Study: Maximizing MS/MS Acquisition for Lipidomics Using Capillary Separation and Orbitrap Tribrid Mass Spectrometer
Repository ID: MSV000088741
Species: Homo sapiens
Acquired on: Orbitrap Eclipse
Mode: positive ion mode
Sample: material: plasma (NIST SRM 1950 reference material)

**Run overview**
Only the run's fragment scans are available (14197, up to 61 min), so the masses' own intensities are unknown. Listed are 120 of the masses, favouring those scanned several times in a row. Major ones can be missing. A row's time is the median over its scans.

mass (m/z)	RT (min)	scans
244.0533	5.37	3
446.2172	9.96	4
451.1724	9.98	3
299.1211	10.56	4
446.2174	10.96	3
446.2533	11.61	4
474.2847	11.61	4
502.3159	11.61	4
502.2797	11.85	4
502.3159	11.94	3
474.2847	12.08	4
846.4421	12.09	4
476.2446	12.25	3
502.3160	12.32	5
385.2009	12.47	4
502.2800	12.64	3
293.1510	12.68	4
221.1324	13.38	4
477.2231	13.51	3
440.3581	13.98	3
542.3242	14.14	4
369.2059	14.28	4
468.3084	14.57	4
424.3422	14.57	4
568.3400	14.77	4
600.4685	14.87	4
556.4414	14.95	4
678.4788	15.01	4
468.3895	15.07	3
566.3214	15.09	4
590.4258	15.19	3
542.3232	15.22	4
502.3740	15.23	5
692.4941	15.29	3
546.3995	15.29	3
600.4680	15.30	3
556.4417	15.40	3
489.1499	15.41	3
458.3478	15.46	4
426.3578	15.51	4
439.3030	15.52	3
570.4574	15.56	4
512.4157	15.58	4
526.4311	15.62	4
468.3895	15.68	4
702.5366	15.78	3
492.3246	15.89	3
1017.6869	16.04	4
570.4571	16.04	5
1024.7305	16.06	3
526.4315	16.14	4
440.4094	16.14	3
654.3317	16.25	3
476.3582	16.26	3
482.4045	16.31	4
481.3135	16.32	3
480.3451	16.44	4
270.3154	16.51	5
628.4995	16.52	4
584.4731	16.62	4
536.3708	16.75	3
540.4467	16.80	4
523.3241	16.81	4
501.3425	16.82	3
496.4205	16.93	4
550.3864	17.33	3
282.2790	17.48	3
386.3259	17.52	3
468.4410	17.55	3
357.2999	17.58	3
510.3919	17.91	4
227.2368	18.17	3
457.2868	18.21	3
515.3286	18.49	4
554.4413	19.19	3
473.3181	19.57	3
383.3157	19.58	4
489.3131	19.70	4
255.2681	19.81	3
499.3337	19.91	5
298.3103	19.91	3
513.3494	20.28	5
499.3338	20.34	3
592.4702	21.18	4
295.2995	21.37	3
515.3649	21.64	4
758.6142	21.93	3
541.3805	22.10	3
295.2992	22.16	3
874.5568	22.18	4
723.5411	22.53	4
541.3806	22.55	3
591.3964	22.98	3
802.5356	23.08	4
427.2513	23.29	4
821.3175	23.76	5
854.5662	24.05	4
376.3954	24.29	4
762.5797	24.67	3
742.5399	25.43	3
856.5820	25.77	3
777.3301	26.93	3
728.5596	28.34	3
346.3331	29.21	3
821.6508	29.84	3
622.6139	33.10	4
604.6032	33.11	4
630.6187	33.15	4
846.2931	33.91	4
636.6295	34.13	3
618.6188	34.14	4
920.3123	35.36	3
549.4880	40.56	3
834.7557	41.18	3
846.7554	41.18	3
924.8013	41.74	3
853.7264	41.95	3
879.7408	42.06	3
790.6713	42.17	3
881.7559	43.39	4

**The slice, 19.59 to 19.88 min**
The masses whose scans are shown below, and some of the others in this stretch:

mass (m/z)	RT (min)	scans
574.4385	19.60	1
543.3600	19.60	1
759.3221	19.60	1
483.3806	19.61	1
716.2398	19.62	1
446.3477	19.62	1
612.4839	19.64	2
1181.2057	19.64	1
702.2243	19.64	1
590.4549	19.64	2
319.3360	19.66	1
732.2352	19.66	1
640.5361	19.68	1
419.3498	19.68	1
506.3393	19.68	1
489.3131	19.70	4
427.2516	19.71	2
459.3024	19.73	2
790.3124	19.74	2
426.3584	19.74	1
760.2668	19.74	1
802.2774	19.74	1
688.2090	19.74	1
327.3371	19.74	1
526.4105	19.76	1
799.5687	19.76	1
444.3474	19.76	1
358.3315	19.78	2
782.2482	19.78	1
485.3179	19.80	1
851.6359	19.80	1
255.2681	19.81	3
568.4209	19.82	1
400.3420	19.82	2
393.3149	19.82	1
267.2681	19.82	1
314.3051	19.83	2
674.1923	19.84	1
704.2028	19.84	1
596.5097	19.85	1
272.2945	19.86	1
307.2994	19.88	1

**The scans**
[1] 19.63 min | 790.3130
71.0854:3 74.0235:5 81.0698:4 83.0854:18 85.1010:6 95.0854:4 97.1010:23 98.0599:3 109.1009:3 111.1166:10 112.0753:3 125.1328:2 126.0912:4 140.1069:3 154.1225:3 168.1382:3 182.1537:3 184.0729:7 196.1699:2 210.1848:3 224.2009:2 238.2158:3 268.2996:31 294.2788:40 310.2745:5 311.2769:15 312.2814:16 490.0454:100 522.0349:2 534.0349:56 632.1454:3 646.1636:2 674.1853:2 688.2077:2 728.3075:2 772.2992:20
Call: Precursor loses H2O to 772.2992. Fragments with one fitting formula: 111.1166 C8H15+, 97.1010 C7H13+, 85.1010 C6H13+, 83.0854 C6H11+. No confident formula. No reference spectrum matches.

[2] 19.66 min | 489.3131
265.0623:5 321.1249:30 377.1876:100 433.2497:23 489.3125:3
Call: Ion C29H46O4P+, likely [M+H]+ of C29H45O4P; structure open.
Annotated peaks:
489.3125 = precursor
433.2497 = C25H38O4P+ (loss of C4H8)
377.1876 = C21H30O4P+ (loss of C8H16)
321.1249 = C17H22O4P+ (loss of C12H24)
265.0623 = C13H14O4P+
Chance of each structure for C29H45O4P [M+H]+:
20% bis(2,4-ditert-butylphenyl) methyl phosphate, COP(=O)(Oc1ccc(C(C)(C)C)cc1C(C)(C)C)Oc1ccc(C(C)(C)C)cc1C(C)(C)C
80% something else

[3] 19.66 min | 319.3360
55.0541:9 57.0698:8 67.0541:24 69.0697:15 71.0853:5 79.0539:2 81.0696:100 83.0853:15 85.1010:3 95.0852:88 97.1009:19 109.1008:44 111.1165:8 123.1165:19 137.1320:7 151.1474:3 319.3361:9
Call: Ion formula C23H43+; adduct and structure open.
Annotated peaks:
319.3361 = precursor
137.1320 = C10H17+ (loss of C13H26)
123.1165 = C9H15+ (loss of C14H28)
111.1165 = C8H15+
109.1008 = C8H13+
97.1009 = C7H13+
95.0852 = C7H11+
83.0853 = C6H11+
81.0696 = C6H9+
71.0853 = C5H11+
69.0697 = C5H9+
67.0541 = C5H7+
57.0698 = C4H9+
55.0541 = C4H7+

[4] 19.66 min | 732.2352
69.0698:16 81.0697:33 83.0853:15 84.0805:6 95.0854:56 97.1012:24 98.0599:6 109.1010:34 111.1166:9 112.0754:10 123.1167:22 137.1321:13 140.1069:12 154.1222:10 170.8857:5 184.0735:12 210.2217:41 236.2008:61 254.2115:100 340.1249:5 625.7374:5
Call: The ion is best explained as C31H42NO19+.
Annotated peaks:
254.2115 = C15H28NO2+
236.2008 = C15H26NO+
210.2217 = C14H28N+
154.1222 = C9H16NO+
137.1321 = C10H17+
123.1167 = C9H15+
111.1166 = C8H15+
109.1010 = C8H13+
97.1012 = C7H13+
95.0854 = C7H11+
83.0853 = C6H11+
81.0697 = C6H9+
69.0698 = C5H9+

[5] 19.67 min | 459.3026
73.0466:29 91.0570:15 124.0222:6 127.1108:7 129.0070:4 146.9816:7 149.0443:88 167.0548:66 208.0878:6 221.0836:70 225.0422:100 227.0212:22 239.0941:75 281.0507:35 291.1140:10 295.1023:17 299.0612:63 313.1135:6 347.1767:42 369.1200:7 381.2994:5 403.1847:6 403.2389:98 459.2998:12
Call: Precursor loses C4H8 to 403.2389. Fragments with one fitting formula: 149.0443 C5H9O5+. No confident formula. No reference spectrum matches.

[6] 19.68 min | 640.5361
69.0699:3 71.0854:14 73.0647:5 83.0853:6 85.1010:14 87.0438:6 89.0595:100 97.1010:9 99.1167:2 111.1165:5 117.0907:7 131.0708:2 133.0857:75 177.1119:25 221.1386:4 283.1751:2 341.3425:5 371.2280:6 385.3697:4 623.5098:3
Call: [M+NH4]+ of C34H70O9; a weak lead is CCCCCCCCCCCCCCCCCCOCCOCCOCCOCCOCCOCCOCCOCCO or something close to it.
Annotated peaks:
117.0907 = C6H13O2+
111.1165 = C8H15+
97.1010 = C7H13+
87.0438 = C4H7O2+
85.1010 = C6H13+
83.0853 = C6H11+
73.0647 = C4H9O+
71.0854 = C5H11+

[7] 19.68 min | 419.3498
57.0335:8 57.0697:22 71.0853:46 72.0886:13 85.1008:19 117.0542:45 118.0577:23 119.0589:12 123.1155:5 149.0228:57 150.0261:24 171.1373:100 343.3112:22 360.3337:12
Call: Fragments with one fitting formula: 171.1373 C10H19O2+, 117.0542 C5H9O3+, 85.1008 C6H13+, 71.0853 C5H11+, 57.0697 C4H9+, 57.0335 C3H5O+. Formula candidates: C25H48NaO3+, score 0.10. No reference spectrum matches.

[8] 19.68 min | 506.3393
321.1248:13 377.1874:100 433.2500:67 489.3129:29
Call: Appears at about the same time as scan 2, and the two masses fit one molecule, C29H45O4P, as [M+H]+ there and [M+NH4]+ here. Tentatively bis(2,4-ditert-butylphenyl) methyl phosphate, COP(=O)(Oc1ccc(C(C)(C)C)cc1C(C)(C)C)Oc1ccc(C(C)(C)C)cc1C(C)(C)C (C29H45O4P, [M+NH4]+).
Annotated peaks:
489.3129 = C29H46O4P+ (loss of NH3)
433.2500 = C25H38O4P+ (loss of C4H11N)
377.1874 = C21H30O4P+ (loss of C8H19N)
321.1248 = C17H22O4P+ (loss of C12H27N)
Chance of each structure for C29H45O4P [M+NH4]+:
64% bis(2,4-ditert-butylphenyl) methyl phosphate, COP(=O)(Oc1ccc(C(C)(C)C)cc1C(C)(C)C)Oc1ccc(C(C)(C)C)cc1C(C)(C)C
36% something else

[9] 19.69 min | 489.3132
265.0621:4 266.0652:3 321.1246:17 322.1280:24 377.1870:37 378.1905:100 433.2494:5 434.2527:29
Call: Comes out with scan 8, and together they fit one molecule, C29H45O4P, as [M+NH4]+ there and [M+H]+ here. That would make the ion C29H46O4P+.

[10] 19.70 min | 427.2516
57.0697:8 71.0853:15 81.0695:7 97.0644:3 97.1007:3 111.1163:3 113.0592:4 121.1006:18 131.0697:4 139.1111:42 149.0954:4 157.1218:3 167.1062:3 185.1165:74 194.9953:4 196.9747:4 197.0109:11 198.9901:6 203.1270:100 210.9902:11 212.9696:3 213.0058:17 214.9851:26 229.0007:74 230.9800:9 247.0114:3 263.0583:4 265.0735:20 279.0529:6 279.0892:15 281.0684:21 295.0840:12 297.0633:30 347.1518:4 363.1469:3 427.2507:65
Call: Fragments with one fitting formula: 139.1111 C9H15O+, 121.1006 C9H13+, 81.0695 C6H9+, 71.0853 C5H11+, 57.0697 C4H9+. No confident formula. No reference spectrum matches.

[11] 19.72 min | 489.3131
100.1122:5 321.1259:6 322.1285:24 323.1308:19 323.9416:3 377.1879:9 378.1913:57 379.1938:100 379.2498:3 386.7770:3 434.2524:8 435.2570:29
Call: Elutes with scan 8, and the two masses fit one molecule, C29H45O4P, as [M+NH4]+ there and [M+H]+ here. That would make the ion C29H46O4P+.

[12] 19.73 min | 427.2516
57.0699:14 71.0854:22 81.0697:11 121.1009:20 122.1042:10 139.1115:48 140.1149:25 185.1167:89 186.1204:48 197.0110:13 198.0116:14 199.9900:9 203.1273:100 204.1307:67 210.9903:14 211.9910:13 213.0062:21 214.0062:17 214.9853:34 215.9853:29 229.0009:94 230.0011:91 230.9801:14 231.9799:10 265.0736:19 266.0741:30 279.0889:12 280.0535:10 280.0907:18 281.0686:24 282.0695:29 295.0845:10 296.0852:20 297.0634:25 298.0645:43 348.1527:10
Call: Fragments with one fitting formula: 139.1115 C9H15O+, 121.1009 C9H13+, 81.0697 C6H9+, 71.0854 C5H11+, 57.0699 C4H9+. No confident formula. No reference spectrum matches.

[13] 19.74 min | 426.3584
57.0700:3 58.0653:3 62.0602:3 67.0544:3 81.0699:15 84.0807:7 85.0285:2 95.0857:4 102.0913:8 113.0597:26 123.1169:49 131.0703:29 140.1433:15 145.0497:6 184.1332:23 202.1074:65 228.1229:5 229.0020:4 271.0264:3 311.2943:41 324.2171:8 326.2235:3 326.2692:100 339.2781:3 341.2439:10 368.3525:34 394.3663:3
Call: Ion formula probably C25H48NO4+.
Annotated peaks:
368.3525 = C23H46NO2+ (loss of C2H2O2)
326.2692 = C19H36NO3+ (loss of C6H12O)
311.2943 = C20H39O2+ (loss of C5H9NO2)
228.1229 = C11H18NO4+ (loss of C14H30)
202.1074 = C9H16NO4+
184.1332 = C10H18NO2+
145.0497 = C6H9O4+
140.1433 = C9H18N+
131.0703 = C6H11O3+
123.1169 = C9H15+
113.0597 = C6H9O2+
102.0913 = C5H12NO+
95.0857 = C7H11+
84.0807 = C5H10N+
81.0699 = C6H9+

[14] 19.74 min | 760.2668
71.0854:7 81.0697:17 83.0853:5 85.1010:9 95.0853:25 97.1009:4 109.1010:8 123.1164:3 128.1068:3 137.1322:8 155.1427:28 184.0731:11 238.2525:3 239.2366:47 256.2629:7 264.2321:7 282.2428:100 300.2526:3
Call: Fragments with one fitting formula: 155.1427 C10H19O+, 137.1322 C10H17+, 109.1010 C8H13+, 95.0853 C7H11+, 85.1010 C6H13+, 81.0697 C6H9+, 71.0854 C5H11+. No confident formula. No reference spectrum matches.

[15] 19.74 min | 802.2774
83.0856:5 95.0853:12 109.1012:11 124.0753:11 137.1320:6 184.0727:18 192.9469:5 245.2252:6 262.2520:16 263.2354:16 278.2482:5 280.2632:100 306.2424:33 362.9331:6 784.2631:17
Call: Precursor loses H2O to 784.2631. Fragments with one fitting formula: 137.1320 C10H17+, 124.0753 C7H10NO+, 109.1012 C8H13+, 95.0853 C7H11+, 83.0856 C6H11+. No confident formula. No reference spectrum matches.

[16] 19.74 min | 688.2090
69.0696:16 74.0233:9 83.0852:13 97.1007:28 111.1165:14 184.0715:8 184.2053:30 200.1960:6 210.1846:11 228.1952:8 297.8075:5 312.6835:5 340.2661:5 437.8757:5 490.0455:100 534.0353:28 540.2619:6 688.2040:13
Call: Fragments with one fitting formula: 111.1165 C8H15+, 97.1007 C7H13+, 83.0852 C6H11+, 74.0233 C2H4NO2+, 69.0696 C5H9+. No confident formula. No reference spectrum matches.

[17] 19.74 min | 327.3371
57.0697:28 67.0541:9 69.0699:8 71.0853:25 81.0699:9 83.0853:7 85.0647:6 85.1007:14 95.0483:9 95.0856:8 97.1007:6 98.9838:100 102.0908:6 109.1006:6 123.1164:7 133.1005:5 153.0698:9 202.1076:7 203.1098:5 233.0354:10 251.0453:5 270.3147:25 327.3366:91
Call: Fragments with one fitting formula: 123.1164 C9H15+, 109.1006 C8H13+, 102.0908 C5H12NO+, 97.1007 C7H13+, 95.0856 C7H11+, 85.1007 C6H13+, 85.0647 C5H9O+, 83.0853 C6H11+, 81.0699 C6H9+, 71.0853 C5H11+, 69.0699 C5H9+, 67.0541 C5H7+, 57.0697 C4H9+. No confident formula. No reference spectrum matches.

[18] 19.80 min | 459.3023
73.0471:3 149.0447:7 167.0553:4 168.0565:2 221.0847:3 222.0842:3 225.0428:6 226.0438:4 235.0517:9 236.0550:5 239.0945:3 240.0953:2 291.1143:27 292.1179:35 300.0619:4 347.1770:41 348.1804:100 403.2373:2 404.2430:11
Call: Ion formula probably C28H44O3P+. This scan alone may not settle the call. Some main peaks are unassigned, so the spectrum may be mixed.

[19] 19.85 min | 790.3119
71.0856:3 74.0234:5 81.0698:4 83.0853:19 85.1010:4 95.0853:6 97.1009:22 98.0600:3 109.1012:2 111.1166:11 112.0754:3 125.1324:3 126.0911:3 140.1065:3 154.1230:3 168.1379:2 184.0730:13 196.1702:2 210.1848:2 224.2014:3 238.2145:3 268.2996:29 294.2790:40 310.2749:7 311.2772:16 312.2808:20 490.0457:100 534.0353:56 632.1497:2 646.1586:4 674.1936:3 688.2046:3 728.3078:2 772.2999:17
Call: Precursor loses H2O to 772.2999. Fragments with one fitting formula: 111.1166 C8H15+, 97.1009 C7H13+, 95.0853 C7H11+, 83.0853 C6H11+. No confident formula. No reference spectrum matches.

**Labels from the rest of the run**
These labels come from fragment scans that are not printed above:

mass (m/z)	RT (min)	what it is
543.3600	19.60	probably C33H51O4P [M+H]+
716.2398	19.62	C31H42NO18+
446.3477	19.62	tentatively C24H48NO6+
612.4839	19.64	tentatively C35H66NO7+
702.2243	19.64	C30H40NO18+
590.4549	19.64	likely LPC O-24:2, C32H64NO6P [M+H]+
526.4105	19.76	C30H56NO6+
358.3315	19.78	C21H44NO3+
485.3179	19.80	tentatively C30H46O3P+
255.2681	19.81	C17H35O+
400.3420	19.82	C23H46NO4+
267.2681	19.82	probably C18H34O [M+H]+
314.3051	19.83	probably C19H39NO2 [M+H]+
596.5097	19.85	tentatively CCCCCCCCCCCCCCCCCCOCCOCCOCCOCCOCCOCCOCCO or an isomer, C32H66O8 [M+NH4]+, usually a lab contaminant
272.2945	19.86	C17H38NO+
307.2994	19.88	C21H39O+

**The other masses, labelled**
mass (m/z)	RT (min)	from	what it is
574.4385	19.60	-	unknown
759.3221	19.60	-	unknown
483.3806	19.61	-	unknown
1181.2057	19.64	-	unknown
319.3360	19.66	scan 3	C23H43+
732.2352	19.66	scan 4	C31H42NO19+
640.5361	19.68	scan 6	tentatively CCCCCCCCCCCCCCCCCCOCCOCCOCCOCCOCCOCCOCCOCCO or an isomer, C34H70O9 [M+NH4]+, usually a lab contaminant
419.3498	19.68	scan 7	unknown
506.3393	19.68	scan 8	tentatively bis(2,4-ditert-butylphenyl) methyl phosphate, C29H45O4P [M+NH4]+, usually a lab contaminant
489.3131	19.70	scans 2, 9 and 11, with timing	probably [M+H]+ of the molecule that gives 506.3393 (tentatively bis(2,4-ditert-butylphenyl) methyl phosphate), usually a lab contaminant
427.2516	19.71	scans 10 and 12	unknown
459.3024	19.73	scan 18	tentatively C28H44O3P+ (the spectrum may be mixed)
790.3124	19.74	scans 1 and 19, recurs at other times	unknown (perhaps background, or a peak's tail)
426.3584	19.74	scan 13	tentatively C25H48NO4+
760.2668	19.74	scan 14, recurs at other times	unknown (perhaps background, or a peak's tail)
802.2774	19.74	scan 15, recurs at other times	unknown (perhaps background, or a peak's tail)
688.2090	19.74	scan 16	unknown
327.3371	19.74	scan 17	unknown
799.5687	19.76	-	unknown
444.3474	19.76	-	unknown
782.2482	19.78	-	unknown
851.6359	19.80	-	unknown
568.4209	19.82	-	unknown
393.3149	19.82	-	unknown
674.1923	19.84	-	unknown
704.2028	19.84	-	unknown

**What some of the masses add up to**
- At 19.68 min, 2 masses probably come from one molecule, tentatively bis(2,4-ditert-butylphenyl) methyl phosphate (C29H45O4P), usually a lab contaminant: 506.3393 [M+NH4]+ and 489.3131 [M+H]+.